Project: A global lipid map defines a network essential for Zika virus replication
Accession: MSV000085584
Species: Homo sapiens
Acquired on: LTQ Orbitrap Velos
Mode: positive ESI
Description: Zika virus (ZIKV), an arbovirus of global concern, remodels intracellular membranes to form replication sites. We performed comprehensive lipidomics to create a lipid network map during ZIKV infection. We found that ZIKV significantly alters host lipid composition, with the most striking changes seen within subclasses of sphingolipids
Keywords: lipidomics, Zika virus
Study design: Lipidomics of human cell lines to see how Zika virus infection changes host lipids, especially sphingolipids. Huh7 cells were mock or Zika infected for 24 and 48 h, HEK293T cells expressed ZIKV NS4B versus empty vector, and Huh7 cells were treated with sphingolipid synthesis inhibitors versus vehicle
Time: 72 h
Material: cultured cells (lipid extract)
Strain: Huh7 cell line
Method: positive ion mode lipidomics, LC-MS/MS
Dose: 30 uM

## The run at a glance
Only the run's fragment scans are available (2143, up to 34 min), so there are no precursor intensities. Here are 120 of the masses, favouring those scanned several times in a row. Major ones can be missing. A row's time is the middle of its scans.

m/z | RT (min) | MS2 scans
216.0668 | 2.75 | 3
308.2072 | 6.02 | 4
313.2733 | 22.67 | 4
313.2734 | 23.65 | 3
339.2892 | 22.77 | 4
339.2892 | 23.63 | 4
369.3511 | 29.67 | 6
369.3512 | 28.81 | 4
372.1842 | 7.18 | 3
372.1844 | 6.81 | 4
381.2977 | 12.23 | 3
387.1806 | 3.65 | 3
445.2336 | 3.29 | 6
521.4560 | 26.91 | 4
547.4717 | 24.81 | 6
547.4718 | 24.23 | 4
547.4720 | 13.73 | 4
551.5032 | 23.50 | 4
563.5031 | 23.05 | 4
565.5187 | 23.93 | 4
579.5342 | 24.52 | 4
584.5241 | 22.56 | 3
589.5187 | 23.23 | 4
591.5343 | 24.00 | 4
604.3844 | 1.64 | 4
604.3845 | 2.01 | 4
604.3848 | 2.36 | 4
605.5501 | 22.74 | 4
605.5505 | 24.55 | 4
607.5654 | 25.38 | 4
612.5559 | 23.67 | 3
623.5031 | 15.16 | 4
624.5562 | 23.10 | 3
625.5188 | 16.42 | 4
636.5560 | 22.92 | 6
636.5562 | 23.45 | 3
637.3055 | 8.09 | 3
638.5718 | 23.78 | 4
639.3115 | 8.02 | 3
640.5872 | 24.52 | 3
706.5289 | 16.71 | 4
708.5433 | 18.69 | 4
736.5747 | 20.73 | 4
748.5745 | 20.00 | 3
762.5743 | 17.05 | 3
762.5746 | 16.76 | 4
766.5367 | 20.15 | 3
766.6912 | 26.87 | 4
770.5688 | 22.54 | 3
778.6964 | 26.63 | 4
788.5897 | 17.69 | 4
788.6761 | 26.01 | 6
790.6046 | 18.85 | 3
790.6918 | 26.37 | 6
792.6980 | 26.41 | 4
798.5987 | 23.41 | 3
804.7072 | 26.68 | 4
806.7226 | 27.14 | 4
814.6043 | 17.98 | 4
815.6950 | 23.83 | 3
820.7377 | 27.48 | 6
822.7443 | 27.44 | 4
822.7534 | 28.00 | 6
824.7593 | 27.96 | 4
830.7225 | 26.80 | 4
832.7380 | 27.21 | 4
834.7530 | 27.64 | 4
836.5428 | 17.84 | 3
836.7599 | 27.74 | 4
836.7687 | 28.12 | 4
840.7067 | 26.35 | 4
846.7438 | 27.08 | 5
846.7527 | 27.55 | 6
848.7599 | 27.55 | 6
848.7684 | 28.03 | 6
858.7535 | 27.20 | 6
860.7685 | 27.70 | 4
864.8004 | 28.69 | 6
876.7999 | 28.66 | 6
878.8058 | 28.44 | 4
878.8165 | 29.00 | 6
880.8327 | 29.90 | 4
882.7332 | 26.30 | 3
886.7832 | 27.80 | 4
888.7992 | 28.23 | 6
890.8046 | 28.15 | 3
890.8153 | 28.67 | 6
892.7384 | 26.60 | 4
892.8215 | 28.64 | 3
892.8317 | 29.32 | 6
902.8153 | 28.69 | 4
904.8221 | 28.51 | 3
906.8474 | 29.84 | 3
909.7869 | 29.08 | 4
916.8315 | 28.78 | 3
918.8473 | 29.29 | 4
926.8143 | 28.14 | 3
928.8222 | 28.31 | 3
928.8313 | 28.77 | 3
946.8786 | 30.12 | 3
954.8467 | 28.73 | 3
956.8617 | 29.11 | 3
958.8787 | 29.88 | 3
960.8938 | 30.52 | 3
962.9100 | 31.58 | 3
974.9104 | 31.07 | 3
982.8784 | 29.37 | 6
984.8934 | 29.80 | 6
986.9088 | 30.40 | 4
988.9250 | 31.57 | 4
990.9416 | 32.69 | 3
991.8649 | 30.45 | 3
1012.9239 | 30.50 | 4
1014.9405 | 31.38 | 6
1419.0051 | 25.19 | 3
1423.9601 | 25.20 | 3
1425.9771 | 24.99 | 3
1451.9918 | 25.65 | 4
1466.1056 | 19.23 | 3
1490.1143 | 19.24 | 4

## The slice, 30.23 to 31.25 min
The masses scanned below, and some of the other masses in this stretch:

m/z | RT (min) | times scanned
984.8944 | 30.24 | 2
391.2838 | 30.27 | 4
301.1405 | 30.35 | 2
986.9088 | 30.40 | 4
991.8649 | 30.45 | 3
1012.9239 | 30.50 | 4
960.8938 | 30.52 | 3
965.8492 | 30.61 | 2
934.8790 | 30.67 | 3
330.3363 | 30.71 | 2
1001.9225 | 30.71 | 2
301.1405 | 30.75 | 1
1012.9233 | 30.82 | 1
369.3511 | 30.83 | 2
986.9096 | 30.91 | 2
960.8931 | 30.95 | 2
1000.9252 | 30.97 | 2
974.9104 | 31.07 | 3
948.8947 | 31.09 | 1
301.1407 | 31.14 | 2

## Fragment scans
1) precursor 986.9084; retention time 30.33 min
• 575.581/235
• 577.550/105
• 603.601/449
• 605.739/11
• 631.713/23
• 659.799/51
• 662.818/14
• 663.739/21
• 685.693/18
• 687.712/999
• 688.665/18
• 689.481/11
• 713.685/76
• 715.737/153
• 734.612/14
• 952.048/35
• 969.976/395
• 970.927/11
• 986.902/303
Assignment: Best ion formula, uncertain: C63H120NO6+. A better scan would help confirm this.

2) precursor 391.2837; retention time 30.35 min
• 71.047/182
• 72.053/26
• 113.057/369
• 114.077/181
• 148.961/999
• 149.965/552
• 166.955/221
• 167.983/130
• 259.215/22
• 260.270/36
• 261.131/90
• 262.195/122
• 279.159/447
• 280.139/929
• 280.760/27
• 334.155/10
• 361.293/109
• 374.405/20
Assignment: Best ion formula, uncertain: C24H39O4+. Some main peaks are unassigned, so the spectrum may be mixed.

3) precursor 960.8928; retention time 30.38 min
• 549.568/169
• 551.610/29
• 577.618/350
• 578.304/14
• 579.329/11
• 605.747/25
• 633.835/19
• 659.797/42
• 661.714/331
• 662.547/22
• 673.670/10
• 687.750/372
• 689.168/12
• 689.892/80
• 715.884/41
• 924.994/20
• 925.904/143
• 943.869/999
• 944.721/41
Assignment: Best ion formula, uncertain: C61H118NO6+. A better scan would help confirm this.
Peak assignments: 943.869 = C61H115O6+ loss of NH3

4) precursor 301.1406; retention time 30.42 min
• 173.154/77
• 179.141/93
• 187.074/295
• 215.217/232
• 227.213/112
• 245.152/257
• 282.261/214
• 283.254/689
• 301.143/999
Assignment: Best ion formula, uncertain: C16H22NaO4+.

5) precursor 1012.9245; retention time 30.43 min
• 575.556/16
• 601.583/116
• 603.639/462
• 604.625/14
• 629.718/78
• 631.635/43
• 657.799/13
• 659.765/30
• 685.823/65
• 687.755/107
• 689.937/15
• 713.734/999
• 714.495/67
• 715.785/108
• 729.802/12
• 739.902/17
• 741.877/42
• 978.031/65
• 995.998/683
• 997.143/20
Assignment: Best ion formula, uncertain: C65H122NO6+.

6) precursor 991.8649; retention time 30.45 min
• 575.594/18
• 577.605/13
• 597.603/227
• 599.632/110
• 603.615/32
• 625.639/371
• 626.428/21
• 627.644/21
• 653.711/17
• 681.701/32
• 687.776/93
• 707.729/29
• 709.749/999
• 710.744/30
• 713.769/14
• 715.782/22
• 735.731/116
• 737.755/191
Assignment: Ion formula C63H116NaO6+; adduct and structure open. A better scan would help confirm this.

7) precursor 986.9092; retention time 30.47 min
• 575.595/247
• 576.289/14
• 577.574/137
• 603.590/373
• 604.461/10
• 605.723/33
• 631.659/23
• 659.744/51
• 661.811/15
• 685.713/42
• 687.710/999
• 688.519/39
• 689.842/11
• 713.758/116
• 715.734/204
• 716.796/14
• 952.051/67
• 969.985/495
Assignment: Best ion formula, uncertain: C63H120NO6+.

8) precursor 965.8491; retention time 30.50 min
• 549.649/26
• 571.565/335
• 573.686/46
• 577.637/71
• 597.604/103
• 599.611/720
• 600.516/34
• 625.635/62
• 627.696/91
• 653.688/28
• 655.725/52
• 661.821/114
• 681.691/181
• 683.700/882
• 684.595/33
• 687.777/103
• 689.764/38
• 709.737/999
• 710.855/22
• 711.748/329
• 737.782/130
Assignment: Best ion formula, uncertain: C61H114NaO6+. Another ion of the same compound would help confirm this.

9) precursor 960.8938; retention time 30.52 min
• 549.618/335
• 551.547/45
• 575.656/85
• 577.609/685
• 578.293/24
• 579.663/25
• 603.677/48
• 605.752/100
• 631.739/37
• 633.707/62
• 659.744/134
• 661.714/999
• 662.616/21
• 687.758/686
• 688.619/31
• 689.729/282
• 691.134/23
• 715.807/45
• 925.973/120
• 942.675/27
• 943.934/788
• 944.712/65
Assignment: Best ion formula, uncertain: C61H118NO6+.

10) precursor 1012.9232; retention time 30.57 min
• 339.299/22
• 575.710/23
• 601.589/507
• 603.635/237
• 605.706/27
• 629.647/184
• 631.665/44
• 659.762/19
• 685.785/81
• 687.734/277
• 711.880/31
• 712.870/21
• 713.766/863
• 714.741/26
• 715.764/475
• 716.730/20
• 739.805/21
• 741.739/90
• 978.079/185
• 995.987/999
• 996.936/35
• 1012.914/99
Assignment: Best ion formula, uncertain: C65H122NO6+. A better scan would help confirm this.

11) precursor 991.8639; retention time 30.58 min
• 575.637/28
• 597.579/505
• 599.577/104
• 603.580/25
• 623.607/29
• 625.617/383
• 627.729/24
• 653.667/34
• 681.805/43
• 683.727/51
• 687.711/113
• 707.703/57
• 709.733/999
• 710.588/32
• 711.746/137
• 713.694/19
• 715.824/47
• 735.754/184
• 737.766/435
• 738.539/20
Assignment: Ion formula C63H116NaO6+; adduct and structure open. A better scan would help confirm this.

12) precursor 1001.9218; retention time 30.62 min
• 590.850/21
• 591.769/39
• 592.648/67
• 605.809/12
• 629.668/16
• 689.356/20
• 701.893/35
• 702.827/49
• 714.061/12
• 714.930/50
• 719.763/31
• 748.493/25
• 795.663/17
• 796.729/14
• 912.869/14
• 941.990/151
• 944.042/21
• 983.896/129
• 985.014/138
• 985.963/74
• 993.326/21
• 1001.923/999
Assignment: Best ion formula, uncertain: C63H121N2O6+. Another ion of the same compound would help confirm this.

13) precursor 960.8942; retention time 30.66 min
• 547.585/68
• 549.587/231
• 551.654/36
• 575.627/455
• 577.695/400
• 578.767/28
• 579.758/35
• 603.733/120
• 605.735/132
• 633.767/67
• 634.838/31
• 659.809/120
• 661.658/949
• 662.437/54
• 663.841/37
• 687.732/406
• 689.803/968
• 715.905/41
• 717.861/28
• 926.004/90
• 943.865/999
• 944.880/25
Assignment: Best ion formula, uncertain: C61H118NO6+.

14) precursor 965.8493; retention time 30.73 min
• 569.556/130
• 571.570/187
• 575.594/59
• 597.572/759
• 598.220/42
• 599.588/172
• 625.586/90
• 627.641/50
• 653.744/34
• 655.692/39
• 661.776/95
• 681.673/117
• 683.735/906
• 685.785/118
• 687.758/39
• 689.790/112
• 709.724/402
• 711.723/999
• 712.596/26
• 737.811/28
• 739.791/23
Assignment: Best ion formula, uncertain: C61H114NaO6+. Another ion of the same compound would help confirm this.

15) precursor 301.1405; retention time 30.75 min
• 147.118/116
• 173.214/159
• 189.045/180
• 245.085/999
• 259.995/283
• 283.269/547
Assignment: Best ion formula, uncertain: C16H22NaO4+. A better scan would help confirm this.

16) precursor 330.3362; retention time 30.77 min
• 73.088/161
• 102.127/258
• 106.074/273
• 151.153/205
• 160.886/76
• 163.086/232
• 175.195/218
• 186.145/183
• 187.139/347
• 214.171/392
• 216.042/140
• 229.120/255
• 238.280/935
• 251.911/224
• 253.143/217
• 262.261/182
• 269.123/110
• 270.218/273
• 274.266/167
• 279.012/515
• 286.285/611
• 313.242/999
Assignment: Best ion formula, uncertain: C20H44NO2+.

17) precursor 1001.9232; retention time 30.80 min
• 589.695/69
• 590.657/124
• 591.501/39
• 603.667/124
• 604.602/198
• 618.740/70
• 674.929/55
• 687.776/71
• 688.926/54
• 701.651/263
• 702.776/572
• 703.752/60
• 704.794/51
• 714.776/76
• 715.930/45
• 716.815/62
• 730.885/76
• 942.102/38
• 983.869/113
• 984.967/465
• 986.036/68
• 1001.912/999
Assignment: Best ion formula, uncertain: C63H121N2O6+. Another ion of the same compound would help confirm this.

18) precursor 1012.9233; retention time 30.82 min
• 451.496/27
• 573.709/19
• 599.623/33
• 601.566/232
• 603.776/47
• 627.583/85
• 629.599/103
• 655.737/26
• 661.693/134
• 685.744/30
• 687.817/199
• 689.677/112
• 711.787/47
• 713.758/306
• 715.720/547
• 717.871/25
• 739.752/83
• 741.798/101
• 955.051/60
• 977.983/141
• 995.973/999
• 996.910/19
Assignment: Best ion formula, uncertain: C65H122NO6+.

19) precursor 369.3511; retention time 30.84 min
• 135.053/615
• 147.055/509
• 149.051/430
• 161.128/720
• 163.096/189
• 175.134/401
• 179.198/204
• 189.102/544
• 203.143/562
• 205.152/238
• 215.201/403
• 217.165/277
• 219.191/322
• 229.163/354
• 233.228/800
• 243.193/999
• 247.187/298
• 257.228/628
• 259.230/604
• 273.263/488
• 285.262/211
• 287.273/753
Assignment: Ion formula C27H45+; adduct and structure open. A better scan would help confirm this. Some main peaks are unassigned, so the spectrum may be mixed.

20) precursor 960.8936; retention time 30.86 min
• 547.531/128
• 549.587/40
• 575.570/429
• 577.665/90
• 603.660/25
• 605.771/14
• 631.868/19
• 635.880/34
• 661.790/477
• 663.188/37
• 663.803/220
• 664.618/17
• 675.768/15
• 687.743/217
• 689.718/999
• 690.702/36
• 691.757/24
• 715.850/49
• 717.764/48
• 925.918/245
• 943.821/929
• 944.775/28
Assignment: C61H118NO6+; most likely C61H114O6 as [M+NH4]+. No structure assigned.

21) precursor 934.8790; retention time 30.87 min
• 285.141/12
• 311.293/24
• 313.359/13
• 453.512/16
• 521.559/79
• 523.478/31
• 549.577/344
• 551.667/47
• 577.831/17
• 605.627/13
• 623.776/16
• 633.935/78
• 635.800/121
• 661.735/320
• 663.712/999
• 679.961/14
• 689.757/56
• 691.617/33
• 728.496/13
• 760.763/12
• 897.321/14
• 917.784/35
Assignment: Best ion formula, uncertain: C59H116NO6+.

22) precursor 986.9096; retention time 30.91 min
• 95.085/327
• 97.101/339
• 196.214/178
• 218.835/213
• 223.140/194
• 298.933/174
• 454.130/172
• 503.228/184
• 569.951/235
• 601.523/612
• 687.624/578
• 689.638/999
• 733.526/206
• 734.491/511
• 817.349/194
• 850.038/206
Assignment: Ion formula C63H120NO6+; adduct and structure open.

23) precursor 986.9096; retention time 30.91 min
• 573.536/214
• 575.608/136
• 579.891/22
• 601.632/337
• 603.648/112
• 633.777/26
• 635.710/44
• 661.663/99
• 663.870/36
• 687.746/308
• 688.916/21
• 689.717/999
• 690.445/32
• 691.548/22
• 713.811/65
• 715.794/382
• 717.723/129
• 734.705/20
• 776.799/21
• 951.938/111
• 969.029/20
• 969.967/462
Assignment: Ion formula C63H120NO6+; adduct and structure open.

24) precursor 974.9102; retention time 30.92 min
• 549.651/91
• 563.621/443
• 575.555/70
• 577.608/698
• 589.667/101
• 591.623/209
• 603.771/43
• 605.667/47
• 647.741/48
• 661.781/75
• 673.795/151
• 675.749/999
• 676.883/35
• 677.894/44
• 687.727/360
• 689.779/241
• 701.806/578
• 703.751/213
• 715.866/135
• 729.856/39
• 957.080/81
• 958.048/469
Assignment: Best ion formula, uncertain: C62H120NO6+.

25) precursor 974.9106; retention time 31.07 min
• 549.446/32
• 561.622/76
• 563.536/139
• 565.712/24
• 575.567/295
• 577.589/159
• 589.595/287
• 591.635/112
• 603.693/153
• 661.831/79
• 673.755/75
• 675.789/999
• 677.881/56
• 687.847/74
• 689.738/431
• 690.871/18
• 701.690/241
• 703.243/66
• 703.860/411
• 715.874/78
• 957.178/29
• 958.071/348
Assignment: Best ion formula, uncertain: C62H120NO6+.

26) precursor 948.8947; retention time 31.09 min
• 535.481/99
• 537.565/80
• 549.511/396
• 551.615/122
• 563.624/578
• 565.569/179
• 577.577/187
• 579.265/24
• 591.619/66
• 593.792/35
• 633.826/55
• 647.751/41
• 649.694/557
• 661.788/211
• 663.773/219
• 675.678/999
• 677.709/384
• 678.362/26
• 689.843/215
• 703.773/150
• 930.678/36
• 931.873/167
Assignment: Ion formula C60H118NO6+; adduct and structure open.

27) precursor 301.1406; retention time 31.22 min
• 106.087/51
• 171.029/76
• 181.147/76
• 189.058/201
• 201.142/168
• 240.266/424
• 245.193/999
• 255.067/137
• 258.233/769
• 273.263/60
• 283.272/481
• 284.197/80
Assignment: Best ion formula, uncertain: C16H22NaO4+. A better scan would help confirm this. Some main peaks are unassigned, so the spectrum may be mixed.

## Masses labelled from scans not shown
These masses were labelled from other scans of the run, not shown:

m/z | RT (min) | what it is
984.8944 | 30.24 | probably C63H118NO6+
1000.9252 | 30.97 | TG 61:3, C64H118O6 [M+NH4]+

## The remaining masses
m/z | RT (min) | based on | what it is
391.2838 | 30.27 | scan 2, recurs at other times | tentatively C24H39O4+ (the spectrum may be mixed) (perhaps background, or a peak's tail)
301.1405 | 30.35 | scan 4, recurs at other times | tentatively C16H22NaO4+ (perhaps background, or a peak's tail)
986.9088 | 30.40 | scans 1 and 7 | tentatively C63H120NO6+
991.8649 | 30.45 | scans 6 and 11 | probably C63H116NaO6+
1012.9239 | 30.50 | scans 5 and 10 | tentatively C65H122NO6+
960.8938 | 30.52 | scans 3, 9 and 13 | tentatively C61H118NO6+
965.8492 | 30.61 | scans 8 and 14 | tentatively C61H114NaO6+
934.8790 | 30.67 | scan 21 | tentatively C59H116NO6+
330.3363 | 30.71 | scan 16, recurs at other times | tentatively C20H44NO2+ (perhaps background, or a peak's tail)
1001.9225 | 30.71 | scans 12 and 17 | tentatively C63H121N2O6+
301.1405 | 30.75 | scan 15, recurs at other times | tentatively C16H22NaO4+ (perhaps background, or a peak's tail)
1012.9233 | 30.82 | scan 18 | tentatively C65H122NO6+
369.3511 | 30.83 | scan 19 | probably C27H45+ (the spectrum may be mixed)
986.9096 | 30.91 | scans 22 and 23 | probably C63H120NO6+
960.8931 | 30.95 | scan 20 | probably C61H114O6 [M+NH4]+
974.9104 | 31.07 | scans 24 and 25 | tentatively C62H120NO6+
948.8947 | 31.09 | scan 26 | probably C60H118NO6+
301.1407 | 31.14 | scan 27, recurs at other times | tentatively C16H22NaO4+ (the spectrum may be mixed) (perhaps background, or a peak's tail)